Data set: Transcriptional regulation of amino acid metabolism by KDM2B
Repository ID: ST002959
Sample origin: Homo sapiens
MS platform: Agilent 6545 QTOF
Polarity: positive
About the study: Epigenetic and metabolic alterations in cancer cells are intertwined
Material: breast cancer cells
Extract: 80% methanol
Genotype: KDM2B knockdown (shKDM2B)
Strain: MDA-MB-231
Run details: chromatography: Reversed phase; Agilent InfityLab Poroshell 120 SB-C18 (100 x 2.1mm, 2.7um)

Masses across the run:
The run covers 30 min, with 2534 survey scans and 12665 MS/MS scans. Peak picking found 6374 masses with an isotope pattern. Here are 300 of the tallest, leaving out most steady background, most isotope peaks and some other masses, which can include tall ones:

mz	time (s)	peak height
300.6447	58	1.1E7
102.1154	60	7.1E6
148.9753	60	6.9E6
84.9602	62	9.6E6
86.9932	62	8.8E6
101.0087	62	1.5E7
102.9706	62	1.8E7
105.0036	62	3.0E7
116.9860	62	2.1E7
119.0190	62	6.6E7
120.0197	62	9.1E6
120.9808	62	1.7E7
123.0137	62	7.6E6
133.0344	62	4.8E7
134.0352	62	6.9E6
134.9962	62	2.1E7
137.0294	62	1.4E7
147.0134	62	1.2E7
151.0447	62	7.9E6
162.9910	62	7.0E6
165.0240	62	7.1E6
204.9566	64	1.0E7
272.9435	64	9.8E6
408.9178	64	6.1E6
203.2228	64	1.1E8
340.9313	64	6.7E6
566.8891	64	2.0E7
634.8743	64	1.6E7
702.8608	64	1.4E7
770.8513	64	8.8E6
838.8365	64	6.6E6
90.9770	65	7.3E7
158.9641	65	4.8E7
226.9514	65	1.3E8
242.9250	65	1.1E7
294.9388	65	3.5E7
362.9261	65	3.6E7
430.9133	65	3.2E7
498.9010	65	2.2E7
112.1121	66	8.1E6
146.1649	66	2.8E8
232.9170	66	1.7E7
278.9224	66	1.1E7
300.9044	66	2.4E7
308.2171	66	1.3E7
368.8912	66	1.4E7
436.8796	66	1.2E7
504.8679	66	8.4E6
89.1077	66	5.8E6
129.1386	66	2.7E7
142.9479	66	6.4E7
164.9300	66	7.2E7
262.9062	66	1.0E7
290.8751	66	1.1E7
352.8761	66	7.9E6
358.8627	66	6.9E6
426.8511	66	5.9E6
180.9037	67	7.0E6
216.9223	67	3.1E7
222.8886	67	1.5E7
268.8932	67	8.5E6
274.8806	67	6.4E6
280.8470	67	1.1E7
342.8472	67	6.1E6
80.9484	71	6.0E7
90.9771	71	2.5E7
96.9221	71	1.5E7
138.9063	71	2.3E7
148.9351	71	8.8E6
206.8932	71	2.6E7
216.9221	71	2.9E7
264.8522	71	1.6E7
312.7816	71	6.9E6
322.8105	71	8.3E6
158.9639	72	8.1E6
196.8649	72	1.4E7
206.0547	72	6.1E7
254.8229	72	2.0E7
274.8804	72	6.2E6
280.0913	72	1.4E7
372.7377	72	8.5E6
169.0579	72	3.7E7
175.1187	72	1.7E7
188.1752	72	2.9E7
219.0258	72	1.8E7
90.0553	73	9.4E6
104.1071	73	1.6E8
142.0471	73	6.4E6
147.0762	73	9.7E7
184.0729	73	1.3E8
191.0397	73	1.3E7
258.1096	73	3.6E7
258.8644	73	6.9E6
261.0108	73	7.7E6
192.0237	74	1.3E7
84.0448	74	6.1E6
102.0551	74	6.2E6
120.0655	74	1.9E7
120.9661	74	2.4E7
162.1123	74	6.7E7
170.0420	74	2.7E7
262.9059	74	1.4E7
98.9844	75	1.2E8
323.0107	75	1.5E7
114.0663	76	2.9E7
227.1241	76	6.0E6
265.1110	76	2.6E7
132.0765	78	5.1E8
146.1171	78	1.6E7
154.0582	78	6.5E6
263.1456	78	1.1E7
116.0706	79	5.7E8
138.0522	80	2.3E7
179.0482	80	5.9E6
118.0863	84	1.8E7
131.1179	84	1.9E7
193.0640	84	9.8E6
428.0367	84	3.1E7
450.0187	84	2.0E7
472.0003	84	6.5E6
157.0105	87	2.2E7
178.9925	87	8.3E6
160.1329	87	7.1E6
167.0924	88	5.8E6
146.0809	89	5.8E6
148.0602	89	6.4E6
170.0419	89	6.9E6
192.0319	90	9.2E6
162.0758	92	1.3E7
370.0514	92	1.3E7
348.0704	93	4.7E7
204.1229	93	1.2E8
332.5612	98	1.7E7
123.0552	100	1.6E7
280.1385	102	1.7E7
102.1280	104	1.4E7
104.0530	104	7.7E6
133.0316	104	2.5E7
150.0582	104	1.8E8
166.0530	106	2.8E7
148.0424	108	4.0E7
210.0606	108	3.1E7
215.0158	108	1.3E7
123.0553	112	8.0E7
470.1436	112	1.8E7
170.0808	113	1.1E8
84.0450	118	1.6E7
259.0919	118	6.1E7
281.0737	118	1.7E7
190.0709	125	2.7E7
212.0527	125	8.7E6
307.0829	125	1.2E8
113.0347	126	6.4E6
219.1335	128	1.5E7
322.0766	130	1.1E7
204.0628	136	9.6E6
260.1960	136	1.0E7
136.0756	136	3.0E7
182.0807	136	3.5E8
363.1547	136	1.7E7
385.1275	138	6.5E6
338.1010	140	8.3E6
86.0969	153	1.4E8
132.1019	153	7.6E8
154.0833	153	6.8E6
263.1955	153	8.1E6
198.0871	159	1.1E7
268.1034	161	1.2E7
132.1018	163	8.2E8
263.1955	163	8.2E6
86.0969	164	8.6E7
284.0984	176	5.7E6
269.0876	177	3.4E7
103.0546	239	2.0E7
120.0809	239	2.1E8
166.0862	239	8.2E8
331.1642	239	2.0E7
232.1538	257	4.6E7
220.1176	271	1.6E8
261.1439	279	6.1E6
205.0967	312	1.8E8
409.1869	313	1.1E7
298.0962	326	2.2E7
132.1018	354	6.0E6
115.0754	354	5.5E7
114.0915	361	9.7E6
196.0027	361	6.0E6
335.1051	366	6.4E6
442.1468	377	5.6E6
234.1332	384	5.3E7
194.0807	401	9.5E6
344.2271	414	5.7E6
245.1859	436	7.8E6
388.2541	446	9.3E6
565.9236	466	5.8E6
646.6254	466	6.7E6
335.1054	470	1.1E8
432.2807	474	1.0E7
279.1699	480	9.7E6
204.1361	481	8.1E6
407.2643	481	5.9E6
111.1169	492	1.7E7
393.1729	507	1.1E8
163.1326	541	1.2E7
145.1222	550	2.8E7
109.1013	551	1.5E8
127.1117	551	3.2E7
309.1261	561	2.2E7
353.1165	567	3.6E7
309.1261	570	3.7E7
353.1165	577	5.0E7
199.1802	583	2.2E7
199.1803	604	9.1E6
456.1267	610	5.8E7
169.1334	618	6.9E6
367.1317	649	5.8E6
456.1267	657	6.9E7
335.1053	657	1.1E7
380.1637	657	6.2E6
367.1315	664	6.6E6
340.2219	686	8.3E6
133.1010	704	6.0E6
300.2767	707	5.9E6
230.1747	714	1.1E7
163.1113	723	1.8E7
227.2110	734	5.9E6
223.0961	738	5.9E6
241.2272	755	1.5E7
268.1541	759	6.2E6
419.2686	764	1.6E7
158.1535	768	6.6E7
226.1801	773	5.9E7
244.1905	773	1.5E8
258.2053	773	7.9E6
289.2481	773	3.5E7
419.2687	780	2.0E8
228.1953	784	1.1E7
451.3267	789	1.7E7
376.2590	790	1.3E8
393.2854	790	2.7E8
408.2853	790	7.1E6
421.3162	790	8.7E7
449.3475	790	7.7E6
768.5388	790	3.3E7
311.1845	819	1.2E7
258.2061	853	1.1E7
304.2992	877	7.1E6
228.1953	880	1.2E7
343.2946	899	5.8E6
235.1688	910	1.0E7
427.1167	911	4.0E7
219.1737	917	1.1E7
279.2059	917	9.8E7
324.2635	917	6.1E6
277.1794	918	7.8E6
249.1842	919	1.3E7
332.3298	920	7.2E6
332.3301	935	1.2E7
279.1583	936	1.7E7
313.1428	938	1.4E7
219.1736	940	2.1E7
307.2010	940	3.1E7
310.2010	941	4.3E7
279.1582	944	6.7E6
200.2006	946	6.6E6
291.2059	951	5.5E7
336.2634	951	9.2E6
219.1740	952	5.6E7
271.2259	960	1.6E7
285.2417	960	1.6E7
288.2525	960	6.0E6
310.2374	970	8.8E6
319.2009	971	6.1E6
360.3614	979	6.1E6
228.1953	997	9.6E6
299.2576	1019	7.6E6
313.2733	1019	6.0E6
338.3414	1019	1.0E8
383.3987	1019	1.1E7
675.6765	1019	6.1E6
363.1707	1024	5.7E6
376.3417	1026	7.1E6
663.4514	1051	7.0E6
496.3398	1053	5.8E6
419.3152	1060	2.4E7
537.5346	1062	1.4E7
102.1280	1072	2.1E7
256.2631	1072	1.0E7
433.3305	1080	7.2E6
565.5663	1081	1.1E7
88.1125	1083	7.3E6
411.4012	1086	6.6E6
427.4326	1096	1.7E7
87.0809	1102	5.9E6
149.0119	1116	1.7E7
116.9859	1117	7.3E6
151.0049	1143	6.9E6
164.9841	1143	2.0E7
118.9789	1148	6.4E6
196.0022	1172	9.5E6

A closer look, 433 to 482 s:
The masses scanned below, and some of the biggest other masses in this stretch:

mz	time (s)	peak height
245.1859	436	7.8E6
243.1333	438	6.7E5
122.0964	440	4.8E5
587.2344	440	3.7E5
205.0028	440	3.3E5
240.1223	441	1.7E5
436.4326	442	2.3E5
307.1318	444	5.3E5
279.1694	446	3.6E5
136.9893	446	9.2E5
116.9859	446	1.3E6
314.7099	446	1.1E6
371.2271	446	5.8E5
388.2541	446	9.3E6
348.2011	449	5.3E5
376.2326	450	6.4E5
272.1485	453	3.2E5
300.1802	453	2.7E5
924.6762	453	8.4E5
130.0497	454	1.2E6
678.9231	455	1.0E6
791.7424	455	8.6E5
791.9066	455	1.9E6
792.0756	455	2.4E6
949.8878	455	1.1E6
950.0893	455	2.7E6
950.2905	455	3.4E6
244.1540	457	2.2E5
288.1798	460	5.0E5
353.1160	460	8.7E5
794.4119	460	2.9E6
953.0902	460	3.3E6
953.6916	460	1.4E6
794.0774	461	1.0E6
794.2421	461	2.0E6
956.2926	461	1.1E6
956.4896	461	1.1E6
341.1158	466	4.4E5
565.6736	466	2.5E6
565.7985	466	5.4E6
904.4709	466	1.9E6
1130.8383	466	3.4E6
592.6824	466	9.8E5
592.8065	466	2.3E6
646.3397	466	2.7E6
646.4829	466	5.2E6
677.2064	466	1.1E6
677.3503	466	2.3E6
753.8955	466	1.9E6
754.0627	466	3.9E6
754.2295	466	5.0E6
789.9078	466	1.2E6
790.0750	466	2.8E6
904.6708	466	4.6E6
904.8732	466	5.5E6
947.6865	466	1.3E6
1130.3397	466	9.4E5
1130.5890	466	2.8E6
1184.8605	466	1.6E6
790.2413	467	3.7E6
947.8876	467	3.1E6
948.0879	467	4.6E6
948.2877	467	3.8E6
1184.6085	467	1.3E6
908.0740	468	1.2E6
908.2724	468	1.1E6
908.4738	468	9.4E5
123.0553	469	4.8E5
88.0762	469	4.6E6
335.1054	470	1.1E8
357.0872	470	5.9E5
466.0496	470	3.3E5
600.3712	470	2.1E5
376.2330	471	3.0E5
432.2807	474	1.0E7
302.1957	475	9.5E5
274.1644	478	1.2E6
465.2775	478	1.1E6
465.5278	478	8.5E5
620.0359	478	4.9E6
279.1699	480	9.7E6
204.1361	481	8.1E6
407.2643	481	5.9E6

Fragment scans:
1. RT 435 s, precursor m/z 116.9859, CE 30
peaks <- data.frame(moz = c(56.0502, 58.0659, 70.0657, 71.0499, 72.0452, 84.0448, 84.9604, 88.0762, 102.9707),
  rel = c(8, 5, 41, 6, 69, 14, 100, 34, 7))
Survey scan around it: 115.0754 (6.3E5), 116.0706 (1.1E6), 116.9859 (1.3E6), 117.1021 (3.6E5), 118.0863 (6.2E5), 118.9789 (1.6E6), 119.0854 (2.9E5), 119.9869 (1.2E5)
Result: Neutral losses: CH4O to 84.9604. Formula: undetermined. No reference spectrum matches.

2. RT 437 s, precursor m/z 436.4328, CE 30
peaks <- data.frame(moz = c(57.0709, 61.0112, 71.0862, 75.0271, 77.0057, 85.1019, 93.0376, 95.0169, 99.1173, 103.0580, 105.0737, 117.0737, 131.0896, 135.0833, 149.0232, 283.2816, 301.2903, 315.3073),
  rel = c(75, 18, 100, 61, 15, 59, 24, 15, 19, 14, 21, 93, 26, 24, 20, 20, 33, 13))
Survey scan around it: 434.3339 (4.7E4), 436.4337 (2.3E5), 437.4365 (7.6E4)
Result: By mass alone: 99.1173 C7H15+, 85.1019 C6H13+, 71.0862 C5H11+. Formula: undetermined. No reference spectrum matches.

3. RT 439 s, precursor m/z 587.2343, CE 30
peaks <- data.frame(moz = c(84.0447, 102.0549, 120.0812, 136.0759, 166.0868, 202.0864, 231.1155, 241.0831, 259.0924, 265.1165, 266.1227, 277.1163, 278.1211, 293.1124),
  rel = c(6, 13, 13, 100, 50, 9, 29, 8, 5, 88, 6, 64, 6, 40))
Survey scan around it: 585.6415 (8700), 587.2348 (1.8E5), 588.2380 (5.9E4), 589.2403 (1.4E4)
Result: Ion formula C28H35N4O10+; adduct and structure open. (p = 0.98).
Assigned peaks: m/z 84.0447 C4H6NO+; m/z 102.0549 C4H8NO2+; m/z 120.0812 C8H10N+; m/z 136.0759 C8H10NO+; m/z 166.0868 C9H12NO2+; m/z 202.0864 C12H12NO2+; m/z 241.0831 C10H13N2O5+; m/z 259.0924 C10H15N2O6+

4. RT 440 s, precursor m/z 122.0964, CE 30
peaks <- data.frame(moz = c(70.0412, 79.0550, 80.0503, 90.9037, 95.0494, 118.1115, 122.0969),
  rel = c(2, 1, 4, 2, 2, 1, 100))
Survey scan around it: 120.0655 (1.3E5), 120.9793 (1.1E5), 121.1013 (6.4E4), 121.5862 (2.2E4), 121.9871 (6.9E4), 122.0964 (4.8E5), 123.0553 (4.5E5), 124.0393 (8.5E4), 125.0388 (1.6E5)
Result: Tentative composition C8H12N+.

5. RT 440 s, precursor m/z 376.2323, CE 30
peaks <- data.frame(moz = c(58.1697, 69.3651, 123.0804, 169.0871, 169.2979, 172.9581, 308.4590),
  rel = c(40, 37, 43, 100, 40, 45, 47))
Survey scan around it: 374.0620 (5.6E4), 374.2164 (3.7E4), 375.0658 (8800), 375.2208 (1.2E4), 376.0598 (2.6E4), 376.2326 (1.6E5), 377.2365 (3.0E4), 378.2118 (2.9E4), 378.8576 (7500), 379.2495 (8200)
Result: Tentative composition C18H34NO7+. Some main peaks are unassigned, so the spectrum may be mixed.

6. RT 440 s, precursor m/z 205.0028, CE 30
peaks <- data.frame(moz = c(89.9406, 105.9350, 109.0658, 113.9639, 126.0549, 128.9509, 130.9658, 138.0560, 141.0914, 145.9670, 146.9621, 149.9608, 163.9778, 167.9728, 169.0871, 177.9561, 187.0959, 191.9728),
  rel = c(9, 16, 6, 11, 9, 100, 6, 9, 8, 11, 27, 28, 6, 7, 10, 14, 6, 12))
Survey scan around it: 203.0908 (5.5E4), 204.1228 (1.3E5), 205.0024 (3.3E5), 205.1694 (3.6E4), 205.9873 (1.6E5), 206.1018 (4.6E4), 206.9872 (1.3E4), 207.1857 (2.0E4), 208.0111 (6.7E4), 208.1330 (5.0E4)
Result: Likely inorganic or metal-containing ion. (p = 0.80)

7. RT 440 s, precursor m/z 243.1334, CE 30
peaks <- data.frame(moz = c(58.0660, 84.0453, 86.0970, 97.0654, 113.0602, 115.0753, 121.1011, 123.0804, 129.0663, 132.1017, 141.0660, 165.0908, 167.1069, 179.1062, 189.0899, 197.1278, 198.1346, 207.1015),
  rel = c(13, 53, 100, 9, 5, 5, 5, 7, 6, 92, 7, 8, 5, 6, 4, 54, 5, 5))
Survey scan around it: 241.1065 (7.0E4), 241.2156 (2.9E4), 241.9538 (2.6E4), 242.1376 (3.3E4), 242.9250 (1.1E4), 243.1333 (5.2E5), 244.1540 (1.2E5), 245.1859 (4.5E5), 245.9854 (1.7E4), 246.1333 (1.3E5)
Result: C11H19N2O4+; most likely C11H18N2O4 as [M+H]+. No structure assigned. (p = 0.89). Class: Carboxylic acids and derivatives.
Ranked candidates for C11H18N2O4 [M+H]+: Pyroglutamylleucine, CC(C)CC(NC(=O)C1CCC(=O)N1)C(=O)O: 0.13; CC(C)CC1NC(=O)C(CCC(=O)O)NC1=O: 0.03; something else: 0.84
Assigned peaks: m/z 58.0660 C3H8N+; m/z 84.0453 C4H6NO+; m/z 86.0970 C5H12N+; m/z 97.0654 C6H9O+; m/z 113.0602 C6H9O2+; m/z 115.0753 C6H11O2+; m/z 121.1011 C9H13+; m/z 123.0804 C8H11O+; m/z 129.0663 C5H9N2O2+; m/z 132.1017 C6H14NO2+; m/z 141.0660 C6H9N2O2+; m/z 165.0908 C10H13O2+; m/z 167.1069 C10H15O2+

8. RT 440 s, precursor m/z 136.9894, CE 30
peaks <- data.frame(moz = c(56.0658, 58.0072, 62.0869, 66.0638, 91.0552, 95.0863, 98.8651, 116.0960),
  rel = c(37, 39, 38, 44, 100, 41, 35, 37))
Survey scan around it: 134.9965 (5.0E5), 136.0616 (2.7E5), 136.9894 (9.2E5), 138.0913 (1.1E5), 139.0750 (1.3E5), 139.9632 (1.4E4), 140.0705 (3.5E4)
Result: Reads as iron adduct ion (FeC2H9O3+). A better scan would help confirm this. (p = 0.93)

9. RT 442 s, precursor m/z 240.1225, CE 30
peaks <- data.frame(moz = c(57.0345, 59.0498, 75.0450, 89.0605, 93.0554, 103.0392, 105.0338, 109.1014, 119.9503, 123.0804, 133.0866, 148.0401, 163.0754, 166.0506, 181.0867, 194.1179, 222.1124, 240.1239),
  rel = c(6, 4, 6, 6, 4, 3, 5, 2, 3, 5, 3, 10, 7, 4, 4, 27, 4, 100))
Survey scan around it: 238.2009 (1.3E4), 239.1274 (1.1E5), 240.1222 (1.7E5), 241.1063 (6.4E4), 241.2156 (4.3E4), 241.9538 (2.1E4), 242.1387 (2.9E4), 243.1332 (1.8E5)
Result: Ion formula C12H18NO4+; adduct and structure open. (p = 0.97).
Assigned peaks: m/z 57.0345 C3H5O+; m/z 59.0498 C3H7O+; m/z 75.0450 C3H7O2+; m/z 89.0605 C4H9O2+; m/z 93.0554 C3H9O3+; m/z 103.0392 C4H7O3+; m/z 105.0338 C7H5O+; m/z 109.1014 C8H13+; m/z 123.0804 C8H11O+; m/z 133.0866 C6H13O3+; m/z 163.0754 C10H11O2+; m/z 166.0506 C8H8NO3+; m/z 181.0867 C10H13O3+; m/z 194.1179 C11H16NO2+; m/z 222.1124 C12H16NO3+; m/z 240.1239 C12H18NO4+ precursor

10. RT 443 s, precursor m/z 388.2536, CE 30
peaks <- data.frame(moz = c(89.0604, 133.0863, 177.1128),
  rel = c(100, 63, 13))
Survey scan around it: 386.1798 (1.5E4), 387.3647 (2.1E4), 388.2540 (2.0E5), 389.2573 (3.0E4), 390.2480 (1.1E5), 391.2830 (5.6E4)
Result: Octaethylene glycol, OCCOCCOCCOCCOCCOCCOCCOCCO; C16H34O9, [M+NH4]+. No standard was run. (p = 0.91). Class: Organooxygen compounds.
Ranked candidates for C16H34O9 [M+NH4]+: Octaethylene glycol, OCCOCCOCCOCCOCCOCCOCCOCCO: 0.91; something else: 0.09
Assigned peaks: m/z 89.0604 C4H9O2+ (*CCOCCO); m/z 133.0863 C6H13O3+ (*CCOCCOCCO); m/z 177.1128 C8H17O4+ (*CCOCCOCCOCCO)

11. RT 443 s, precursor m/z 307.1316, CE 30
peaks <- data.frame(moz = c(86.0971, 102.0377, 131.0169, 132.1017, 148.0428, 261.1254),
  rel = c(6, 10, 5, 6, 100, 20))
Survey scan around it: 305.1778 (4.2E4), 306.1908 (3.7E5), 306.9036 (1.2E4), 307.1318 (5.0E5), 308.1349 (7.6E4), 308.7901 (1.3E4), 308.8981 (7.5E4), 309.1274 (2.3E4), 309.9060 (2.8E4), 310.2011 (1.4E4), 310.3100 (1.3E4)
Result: C12H23N2O5S+; most likely C12H22N2O5S as [M+H]+. No structure assigned. (p = 1.00). Class: Carboxylic acids and derivatives.
Assigned peaks: m/z 86.0971 C5H12N+; m/z 102.0377 C4H8NS+; m/z 131.0169 C5H7O2S+; m/z 132.1017 C6H14NO2+; m/z 148.0428 C5H10NO2S+

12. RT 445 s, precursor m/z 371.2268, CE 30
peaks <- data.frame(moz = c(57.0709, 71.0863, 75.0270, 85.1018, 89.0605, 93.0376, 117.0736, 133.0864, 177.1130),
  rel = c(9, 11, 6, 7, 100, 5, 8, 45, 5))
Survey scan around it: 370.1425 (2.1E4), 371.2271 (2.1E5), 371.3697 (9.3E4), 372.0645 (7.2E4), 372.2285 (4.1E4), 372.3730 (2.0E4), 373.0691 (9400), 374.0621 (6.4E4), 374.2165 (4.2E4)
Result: Elutes with scan 10, and the two masses fit one molecule, C16H34O9, as [M+NH4]+ there and [M+H]+ here. Likely Octaethylene glycol, OCCOCCOCCOCCOCCOCCOCCOCCO (C16H34O9, [M+H]+). (p = 0.87). Class: Organooxygen compounds.
Ranked candidates for C16H34O9 [M+H]+: Octaethylene glycol, OCCOCCOCCOCCOCCOCCOCCOCCO: 0.87; something else: 0.13
Assigned peaks: m/z 57.0709 C4H9+; m/z 71.0863 C5H11+; m/z 85.1018 C6H13+; m/z 89.0605 C4H9O2+ (*CCOCCO); m/z 133.0864 C6H13O3+ (*CCOCCOCCO); m/z 177.1130 C8H17O4+ (*CCOCCOCCOCCO)

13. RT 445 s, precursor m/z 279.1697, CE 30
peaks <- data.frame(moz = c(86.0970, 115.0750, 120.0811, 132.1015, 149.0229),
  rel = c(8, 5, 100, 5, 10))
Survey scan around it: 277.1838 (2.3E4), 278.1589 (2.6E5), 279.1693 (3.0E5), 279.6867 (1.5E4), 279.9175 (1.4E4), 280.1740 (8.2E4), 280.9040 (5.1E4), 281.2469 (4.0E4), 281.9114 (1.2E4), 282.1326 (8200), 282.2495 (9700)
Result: Neutral formula C15H22N2O3 ([M+H]+); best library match H-Phe-Leu-OH, SMILES CC(C)CC(NC(=O)C(N)Cc1ccccc1)C(=O)O. Ambiguous: Phenylalanylisoleucine (CCC(C)C(NC(=O)C(N)Cc1ccccc1)C(=O)O) fits too. (Organic acids and derivatives / Carboxylic acids and derivatives).
Assigned peaks: m/z 86.0970 C5H12N+; m/z 120.0811 C8H10N+; m/z 132.1015 C6H14NO2+

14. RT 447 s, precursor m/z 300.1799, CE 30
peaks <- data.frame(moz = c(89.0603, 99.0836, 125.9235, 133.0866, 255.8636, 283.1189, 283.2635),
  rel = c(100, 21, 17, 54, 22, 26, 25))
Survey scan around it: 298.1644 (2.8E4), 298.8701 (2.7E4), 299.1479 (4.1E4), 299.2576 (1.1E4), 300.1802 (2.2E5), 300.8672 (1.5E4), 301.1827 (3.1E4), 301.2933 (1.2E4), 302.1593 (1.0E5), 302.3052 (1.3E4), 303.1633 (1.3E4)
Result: Ion formula C15H26NO5+; adduct and structure open. (p = 0.95).
Assigned peaks: m/z 89.0603 C4H9O2+; m/z 133.0866 C6H13O3+

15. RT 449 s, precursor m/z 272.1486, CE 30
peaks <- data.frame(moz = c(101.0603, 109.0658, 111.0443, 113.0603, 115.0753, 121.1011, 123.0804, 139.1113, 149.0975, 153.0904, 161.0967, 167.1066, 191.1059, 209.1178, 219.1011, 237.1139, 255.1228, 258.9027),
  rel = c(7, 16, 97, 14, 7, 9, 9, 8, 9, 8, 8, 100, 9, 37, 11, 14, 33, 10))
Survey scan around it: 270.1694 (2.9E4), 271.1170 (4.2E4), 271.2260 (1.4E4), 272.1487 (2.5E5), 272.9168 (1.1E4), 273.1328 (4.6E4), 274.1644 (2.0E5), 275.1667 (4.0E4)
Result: C13H22NO5+; most likely C13H18O5 as [M+NH4]+. No structure assigned. (p = 0.96).
Assigned peaks: m/z 101.0603 C5H9O2+; m/z 109.0658 C7H9O+; m/z 111.0443 C6H7O2+; m/z 113.0603 C6H9O2+; m/z 115.0753 C6H11O2+; m/z 121.1011 C9H13+; m/z 123.0804 C8H11O+; m/z 139.1113 C9H15O+; m/z 149.0975 C10H13O+; m/z 161.0967 C11H13O+; m/z 167.1066 C10H15O2+; m/z 209.1178 C12H17O3+; m/z 237.1139 C13H17O4+; m/z 255.1228 C13H19O5+

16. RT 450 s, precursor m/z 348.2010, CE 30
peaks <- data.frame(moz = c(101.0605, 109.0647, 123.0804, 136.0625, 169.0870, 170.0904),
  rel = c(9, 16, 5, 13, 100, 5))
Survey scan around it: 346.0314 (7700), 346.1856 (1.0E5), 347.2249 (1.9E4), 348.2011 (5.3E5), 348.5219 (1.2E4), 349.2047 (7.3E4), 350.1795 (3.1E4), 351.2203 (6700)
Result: C16H30NO7+; most likely C16H26O7 as [M+NH4]+. No structure assigned. (p = 0.94).
Assigned peaks: m/z 101.0605 C5H9O2+; m/z 109.0647 C7H9O+; m/z 123.0804 C8H11O+; m/z 169.0870 C9H13O3+

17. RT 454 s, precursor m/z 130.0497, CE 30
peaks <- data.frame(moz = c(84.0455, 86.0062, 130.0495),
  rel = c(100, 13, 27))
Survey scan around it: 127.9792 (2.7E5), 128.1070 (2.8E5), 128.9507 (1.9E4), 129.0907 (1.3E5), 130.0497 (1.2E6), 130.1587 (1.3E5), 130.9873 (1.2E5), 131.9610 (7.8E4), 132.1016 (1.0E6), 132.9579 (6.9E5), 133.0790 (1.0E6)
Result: Ion formula C5H8NO3+; adduct and structure open. (p = 0.99). Class: Carboxylic acids and derivatives.
Assigned peaks: m/z 84.0455 C4H6NO+; m/z 130.0495 C5H8NO3+ precursor

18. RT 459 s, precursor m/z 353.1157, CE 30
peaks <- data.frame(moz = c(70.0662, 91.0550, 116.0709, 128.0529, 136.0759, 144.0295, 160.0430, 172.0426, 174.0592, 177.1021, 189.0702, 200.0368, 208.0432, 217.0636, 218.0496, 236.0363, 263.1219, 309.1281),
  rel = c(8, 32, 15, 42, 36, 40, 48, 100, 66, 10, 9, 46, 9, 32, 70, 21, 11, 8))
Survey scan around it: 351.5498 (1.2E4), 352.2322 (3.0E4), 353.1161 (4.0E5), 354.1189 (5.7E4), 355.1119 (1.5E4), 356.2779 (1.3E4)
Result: C16H21N2O5S+; most likely C16H20N2O5S as [M+H]+. No structure assigned. (p = 0.96). Class: Carboxylic acids and derivatives.
Ranked candidates for C16H20N2O5S [M+H]+: Benzylpenicilloic acid, CC1(C)SC(C(NC(=O)Cc2ccccc2)C(=O)O)NC1C(=O)O: 0.43; CC1(C)C(C(=O)O)N2C(=O)C(NC(=O)Cc3ccccc3)C2[SH]1O: 0.10; CC(C)(S)C(NC=C(NC(=O)Cc1ccccc1)C(=O)O)C(=O)O: 0.03; something else: 0.44
Assigned peaks: m/z 70.0662 C4H8N+; m/z 91.0550 C7H7+; m/z 116.0709 C5H10NO2+; m/z 128.0529 C6H10NS+; m/z 136.0759 C8H10NO+; m/z 144.0295 C5H6NO4+; m/z 160.0430 C6H10NO2S+; m/z 172.0426 C7H10NO2S+; m/z 174.0592 C7H12NO2S+; m/z 177.1021 C10H13N2O+; m/z 208.0432 C10H10NO2S+; m/z 218.0496 C8H12NO4S+; m/z 263.1219 C14H19N2OS+; m/z 309.1281 C15H21N2O3S+

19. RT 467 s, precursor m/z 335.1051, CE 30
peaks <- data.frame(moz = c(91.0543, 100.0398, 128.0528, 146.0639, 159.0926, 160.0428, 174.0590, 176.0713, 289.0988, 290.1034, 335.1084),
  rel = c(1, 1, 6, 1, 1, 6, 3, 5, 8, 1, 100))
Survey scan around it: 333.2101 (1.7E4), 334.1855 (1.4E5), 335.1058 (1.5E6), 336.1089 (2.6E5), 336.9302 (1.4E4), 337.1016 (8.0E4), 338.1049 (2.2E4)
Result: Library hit: Penicillin G; C16H18N2O4S; [M+H]+; CC1(C)SC2C(NC(=O)Cc3ccccc3)C(=O)N2C1C(=O)O. Class: Carboxylic acids and derivatives.
Assigned peaks: m/z 100.0398 C4H6NO2+; m/z 128.0528 C6H10NS+; m/z 146.0639 C6H12NOS+; m/z 159.0926 C10H11N2+; m/z 160.0428 C6H10NO2S+; m/z 174.0590 C7H12NO2S+; m/z 176.0713 C10H10NO2+; m/z 335.1084 C16H19N2O4S+ precursor

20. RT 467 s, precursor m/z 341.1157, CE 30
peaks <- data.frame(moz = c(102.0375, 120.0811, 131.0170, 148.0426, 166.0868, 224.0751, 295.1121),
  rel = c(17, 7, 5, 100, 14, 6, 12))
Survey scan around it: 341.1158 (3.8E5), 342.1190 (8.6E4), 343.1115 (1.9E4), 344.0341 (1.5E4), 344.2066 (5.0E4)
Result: C15H21N2O5S+; most likely C15H20N2O5S as [M+H]+. No structure assigned. (p = 1.00). Class: Carboxylic acids and derivatives.
Ranked candidates for C15H20N2O5S [M+H]+: CC(NC(CS)C(=O)O)C(=O)NC(Cc1ccccc1)C(=O)O (in silico): 0.07; CC(NC(CS)C(=O)NC(Cc1ccccc1)C(=O)O)C(=O)O (in silico): 0.06; something else: 0.87
Assigned peaks: m/z 102.0375 C4H8NS+; m/z 120.0811 C8H10N+; m/z 131.0170 C5H7O2S+; m/z 148.0426 C5H10NO2S+; m/z 166.0868 C9H12NO2+; m/z 224.0751 C11H14NO2S+; m/z 295.1121 C14H19N2O3S+

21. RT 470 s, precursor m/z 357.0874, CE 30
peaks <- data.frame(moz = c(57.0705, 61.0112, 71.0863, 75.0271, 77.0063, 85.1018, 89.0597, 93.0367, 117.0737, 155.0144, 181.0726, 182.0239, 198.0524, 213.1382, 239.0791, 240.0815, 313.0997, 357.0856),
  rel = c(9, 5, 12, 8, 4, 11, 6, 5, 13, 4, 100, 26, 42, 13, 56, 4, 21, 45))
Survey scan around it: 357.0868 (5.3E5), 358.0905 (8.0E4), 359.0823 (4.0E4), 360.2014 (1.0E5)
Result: Appears at about the same time as scan 19, and together they fit one molecule, C16H18N2O4S, as [M+H]+ there and [M+Na]+ here. [M+Na]+ of C16H18N2O4S; a weak lead is Penicillin G, CC1(C)SC2C(NC(=O)Cc3ccccc3)C(=O)N2C1C(=O)O or something close to it. (p = 0.66). Class: Carboxylic acids and derivatives.
Assigned peaks: m/z 57.0705 C4H9+; m/z 61.0112 C2H5S+; m/z 71.0863 C5H11+; m/z 75.0271 C3H7S+; m/z 77.0063 C2H5OS+; m/z 85.1018 C6H13+; m/z 93.0367 C3H9OS+; m/z 117.0737 C6H13S+; m/z 155.0144 C5H8NaO2S+; m/z 198.0524 C10H9NNaO2+; m/z 239.0791 C12H12N2NaO2+; m/z 313.0997 C15H18N2NaO2S+; m/z 357.0856 C16H18N2NaO4S+ precursor

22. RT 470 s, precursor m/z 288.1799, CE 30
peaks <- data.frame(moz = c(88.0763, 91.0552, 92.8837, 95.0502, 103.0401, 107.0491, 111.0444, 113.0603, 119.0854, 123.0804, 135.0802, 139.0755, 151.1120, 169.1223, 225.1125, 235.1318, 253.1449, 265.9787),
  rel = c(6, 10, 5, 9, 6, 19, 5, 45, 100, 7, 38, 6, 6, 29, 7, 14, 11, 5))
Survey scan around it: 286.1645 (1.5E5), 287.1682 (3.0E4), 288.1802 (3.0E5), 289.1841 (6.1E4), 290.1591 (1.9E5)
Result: C14H26NO5+; most likely C14H22O5 as [M+NH4]+. No structure assigned. (p = 0.75).
Assigned peaks: m/z 91.0552 C7H7+; m/z 95.0502 C6H7O+; m/z 103.0401 C4H7O3+; m/z 107.0491 C7H7O+; m/z 111.0444 C6H7O2+; m/z 113.0603 C6H9O2+; m/z 119.0854 C9H11+; m/z 123.0804 C8H11O+; m/z 135.0802 C9H11O+; m/z 139.0755 C8H11O2+; m/z 151.1120 C10H15O+; m/z 169.1223 C10H17O2+; m/z 225.1125 C12H17O4+; m/z 253.1449 C14H21O4+

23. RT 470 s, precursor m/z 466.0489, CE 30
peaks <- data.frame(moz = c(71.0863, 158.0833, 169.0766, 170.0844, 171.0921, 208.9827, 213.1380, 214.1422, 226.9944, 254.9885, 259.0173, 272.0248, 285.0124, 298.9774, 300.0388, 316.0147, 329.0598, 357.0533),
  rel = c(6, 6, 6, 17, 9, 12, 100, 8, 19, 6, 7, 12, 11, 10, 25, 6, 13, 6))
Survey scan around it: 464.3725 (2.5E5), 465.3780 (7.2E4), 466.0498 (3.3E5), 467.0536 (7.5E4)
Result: By mass alone: 171.0921 C11H11N2+, 71.0863 C5H11+. Formula: undetermined. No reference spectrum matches.

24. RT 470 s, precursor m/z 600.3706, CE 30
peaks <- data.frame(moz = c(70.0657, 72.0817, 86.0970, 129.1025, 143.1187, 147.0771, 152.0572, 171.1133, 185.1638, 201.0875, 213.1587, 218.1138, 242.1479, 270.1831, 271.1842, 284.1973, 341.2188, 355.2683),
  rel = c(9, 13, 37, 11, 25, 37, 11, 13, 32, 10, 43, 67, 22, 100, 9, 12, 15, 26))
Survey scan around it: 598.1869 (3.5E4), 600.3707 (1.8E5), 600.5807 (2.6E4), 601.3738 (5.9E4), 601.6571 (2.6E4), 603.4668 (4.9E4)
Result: Tentative composition C27H50N7O8+. This spectrum alone may not be enough to confirm it. (p = 0.71).
Assigned peaks: m/z 70.0657 C4H8N+; m/z 72.0817 C4H10N+; m/z 86.0970 C5H12N+; m/z 129.1025 C6H13N2O+; m/z 143.1187 C7H15N2O+; m/z 147.0771 C5H11N2O3+; m/z 152.0572 C5H6N5O+; m/z 171.1133 C8H15N2O2+; m/z 201.0875 C8H13N2O4+; m/z 218.1138 C8H16N3O4+; m/z 270.1831 C13H24N3O3+; m/z 284.1973 C14H26N3O3+; m/z 355.2683 C13H35N6O5+

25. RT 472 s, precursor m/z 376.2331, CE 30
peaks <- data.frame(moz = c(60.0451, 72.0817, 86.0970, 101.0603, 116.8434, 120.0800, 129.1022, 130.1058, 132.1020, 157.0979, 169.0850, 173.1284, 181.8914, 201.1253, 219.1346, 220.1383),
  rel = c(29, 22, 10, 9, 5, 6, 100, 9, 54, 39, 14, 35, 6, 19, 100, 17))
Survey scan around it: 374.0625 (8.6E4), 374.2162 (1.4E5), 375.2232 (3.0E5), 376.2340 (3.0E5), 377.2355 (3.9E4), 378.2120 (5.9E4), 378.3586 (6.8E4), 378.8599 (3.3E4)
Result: By mass alone: 157.0979 C7H13N2O2+, 132.1020 C6H14NO2+, 101.0603 C5H9O2+, 86.0970 C5H12N+, 60.0451 C2H6NO+. Formula: undetermined. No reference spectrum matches.

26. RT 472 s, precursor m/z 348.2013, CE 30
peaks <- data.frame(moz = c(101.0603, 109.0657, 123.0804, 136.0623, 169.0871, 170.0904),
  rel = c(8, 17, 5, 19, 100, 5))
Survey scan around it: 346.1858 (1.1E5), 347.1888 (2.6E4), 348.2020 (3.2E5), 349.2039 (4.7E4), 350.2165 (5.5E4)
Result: Ranked ion formulas (unconfirmed): C16H30NO7+, score 0.72. Top candidate: [M+NH4]+ of C16H26O7. Assuming C16H30NO7+: fragment formulas: 169.0871 C9H13O3+, 123.0804 C8H11O+, 109.0657 C7H9O+, 101.0603 C5H9O2+. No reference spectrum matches.

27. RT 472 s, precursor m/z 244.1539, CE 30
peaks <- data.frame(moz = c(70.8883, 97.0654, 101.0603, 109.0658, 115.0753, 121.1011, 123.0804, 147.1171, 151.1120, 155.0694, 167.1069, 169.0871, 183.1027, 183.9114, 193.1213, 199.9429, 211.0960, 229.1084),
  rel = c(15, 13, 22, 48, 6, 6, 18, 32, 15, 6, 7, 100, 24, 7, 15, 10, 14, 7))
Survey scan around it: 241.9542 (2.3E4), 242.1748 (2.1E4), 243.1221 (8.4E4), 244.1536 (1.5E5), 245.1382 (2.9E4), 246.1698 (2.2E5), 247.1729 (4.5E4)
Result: C12H22NO4+; most likely C12H18O4 as [M+NH4]+. No structure assigned. (p = 0.83).
Assigned peaks: m/z 97.0654 C6H9O+; m/z 101.0603 C5H9O2+; m/z 109.0658 C7H9O+; m/z 115.0753 C6H11O2+; m/z 121.1011 C9H13+; m/z 123.0804 C8H11O+; m/z 147.1171 C11H15+; m/z 151.1120 C10H15O+; m/z 167.1069 C10H15O2+; m/z 169.0871 C9H13O3+; m/z 183.1027 C10H15O3+

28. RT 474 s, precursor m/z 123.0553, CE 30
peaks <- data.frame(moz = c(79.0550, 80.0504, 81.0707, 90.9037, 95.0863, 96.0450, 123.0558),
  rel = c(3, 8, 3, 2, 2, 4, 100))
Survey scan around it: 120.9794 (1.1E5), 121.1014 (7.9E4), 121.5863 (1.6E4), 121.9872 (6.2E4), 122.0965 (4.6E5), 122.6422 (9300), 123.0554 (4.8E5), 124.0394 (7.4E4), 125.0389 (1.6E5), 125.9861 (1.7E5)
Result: Likely Nicotinamide, NC(=O)c1cccnc1 (C6H6N2O, [M+H]+). (p = 0.88). Class: Pyridines and derivatives.
Ranked candidates for C6H6N2O [M+H]+: Nicotinamide, NC(=O)c1cccnc1: 0.88; Isonicotinamide, NC(=O)c1ccncc1: 0.06; something else: 0.06
Assigned peaks: m/z 80.0504 C5H6N+; m/z 96.0450 C5H6NO+; m/z 123.0558 C6H7N2O+ precursor

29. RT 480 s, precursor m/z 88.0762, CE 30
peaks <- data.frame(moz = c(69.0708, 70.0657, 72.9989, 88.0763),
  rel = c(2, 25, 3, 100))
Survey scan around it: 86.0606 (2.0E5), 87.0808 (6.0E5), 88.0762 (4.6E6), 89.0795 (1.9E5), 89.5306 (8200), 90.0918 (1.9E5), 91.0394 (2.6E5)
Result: Ion formula C4H10NO+; adduct and structure open. (p = 0.92).
Ranked candidates: Diethanolamine, OCCNCCO as [M+H-H2O]+: 0.28; 1,2-dimethylaziridin-2-ol, CN1CC1(C)O as [M+H]+: 0.05; 2-(1-Aziridinyl)ethanol, OCCN1CC1 as [M+H]+: 0.04; something else: 0.63
Assigned peaks: m/z 70.0657 C4H8N+; m/z 88.0763 C4H10NO+ precursor

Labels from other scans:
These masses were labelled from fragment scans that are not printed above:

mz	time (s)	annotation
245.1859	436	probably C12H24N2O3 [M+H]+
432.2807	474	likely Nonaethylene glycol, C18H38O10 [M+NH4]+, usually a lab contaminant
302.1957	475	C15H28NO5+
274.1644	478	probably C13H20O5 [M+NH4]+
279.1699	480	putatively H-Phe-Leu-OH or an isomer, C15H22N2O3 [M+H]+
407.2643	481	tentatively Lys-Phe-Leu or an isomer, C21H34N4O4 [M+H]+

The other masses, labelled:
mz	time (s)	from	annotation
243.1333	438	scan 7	probably C11H18N2O4 [M+H]+
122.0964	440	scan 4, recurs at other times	tentatively C8H12N+ (perhaps background, or a peak's tail)
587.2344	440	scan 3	C28H35N4O10+
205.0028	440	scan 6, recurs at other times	probably an inorganic or metal-containing ion (perhaps background, or a peak's tail)
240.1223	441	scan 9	C12H18NO4+
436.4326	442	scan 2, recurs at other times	unassigned (perhaps background, or a peak's tail)
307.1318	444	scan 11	probably C12H22N2O5S [M+H]+
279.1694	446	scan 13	putatively H-Phe-Leu-OH or an isomer, C15H22N2O3 [M+H]+
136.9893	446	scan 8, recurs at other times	probably an iron adduct ion (perhaps background, or a peak's tail)
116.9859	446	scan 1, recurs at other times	unassigned (perhaps background, or a peak's tail)
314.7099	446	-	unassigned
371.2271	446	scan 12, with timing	probably [M+H]+ of the molecule that gives 388.2541 (Octaethylene glycol), usually a lab contaminant
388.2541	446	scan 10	Octaethylene glycol, C16H34O9 [M+NH4]+, usually a lab contaminant
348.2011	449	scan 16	probably C16H26O7 [M+NH4]+
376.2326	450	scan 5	tentatively C18H34NO7+ (the spectrum may be mixed)
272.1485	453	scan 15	probably C13H18O5 [M+NH4]+
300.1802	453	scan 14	C15H26NO5+
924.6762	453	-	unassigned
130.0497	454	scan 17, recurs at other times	C5H8NO3+ (perhaps background, or a peak's tail)
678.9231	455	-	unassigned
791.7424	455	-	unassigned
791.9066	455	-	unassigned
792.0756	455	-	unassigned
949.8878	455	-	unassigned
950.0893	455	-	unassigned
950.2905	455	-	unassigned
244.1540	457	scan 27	probably C12H18O4 [M+NH4]+
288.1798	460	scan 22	probably C14H22O5 [M+NH4]+
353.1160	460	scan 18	probably C16H20N2O5S [M+H]+
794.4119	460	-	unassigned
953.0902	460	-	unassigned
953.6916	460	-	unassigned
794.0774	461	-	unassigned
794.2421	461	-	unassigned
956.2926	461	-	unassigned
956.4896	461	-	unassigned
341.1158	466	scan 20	probably C15H20N2O5S [M+H]+
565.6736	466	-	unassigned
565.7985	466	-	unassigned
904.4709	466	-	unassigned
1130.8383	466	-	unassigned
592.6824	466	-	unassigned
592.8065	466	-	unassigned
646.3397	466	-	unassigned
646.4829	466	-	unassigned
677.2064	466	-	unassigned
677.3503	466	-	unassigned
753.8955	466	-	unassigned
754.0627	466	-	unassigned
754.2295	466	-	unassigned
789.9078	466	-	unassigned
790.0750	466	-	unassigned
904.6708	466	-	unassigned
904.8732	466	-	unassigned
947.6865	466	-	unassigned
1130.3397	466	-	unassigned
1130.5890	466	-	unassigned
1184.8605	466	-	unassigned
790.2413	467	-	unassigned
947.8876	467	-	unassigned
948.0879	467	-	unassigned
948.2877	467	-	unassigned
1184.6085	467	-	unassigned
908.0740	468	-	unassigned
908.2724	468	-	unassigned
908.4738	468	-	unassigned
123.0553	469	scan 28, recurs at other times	likely Nicotinamide, C6H6N2O [M+H]+ (perhaps background, or a peak's tail)
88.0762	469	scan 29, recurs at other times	C4H10NO+ (perhaps background, or a peak's tail)
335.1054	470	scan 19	putatively Penicillin G, C16H18N2O4S [M+H]+
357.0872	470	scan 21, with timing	probably [M+Na]+ of the molecule that gives 335.1054 (putatively Penicillin G)
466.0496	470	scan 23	unassigned
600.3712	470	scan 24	tentatively C27H50N7O8+
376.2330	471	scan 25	unassigned
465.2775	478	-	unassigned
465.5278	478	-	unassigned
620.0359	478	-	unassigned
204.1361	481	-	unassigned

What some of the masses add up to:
- At 446 s, 2 masses probably come from one molecule, Octaethylene glycol (C16H34O9), usually a lab contaminant: 388.2541 [M+NH4]+ and 371.2271 [M+H]+.
- At 470 s, 2 masses probably come from one molecule, putatively Penicillin G (C16H18N2O4S): 335.1054 [M+H]+ and 357.0872 [M+Na]+.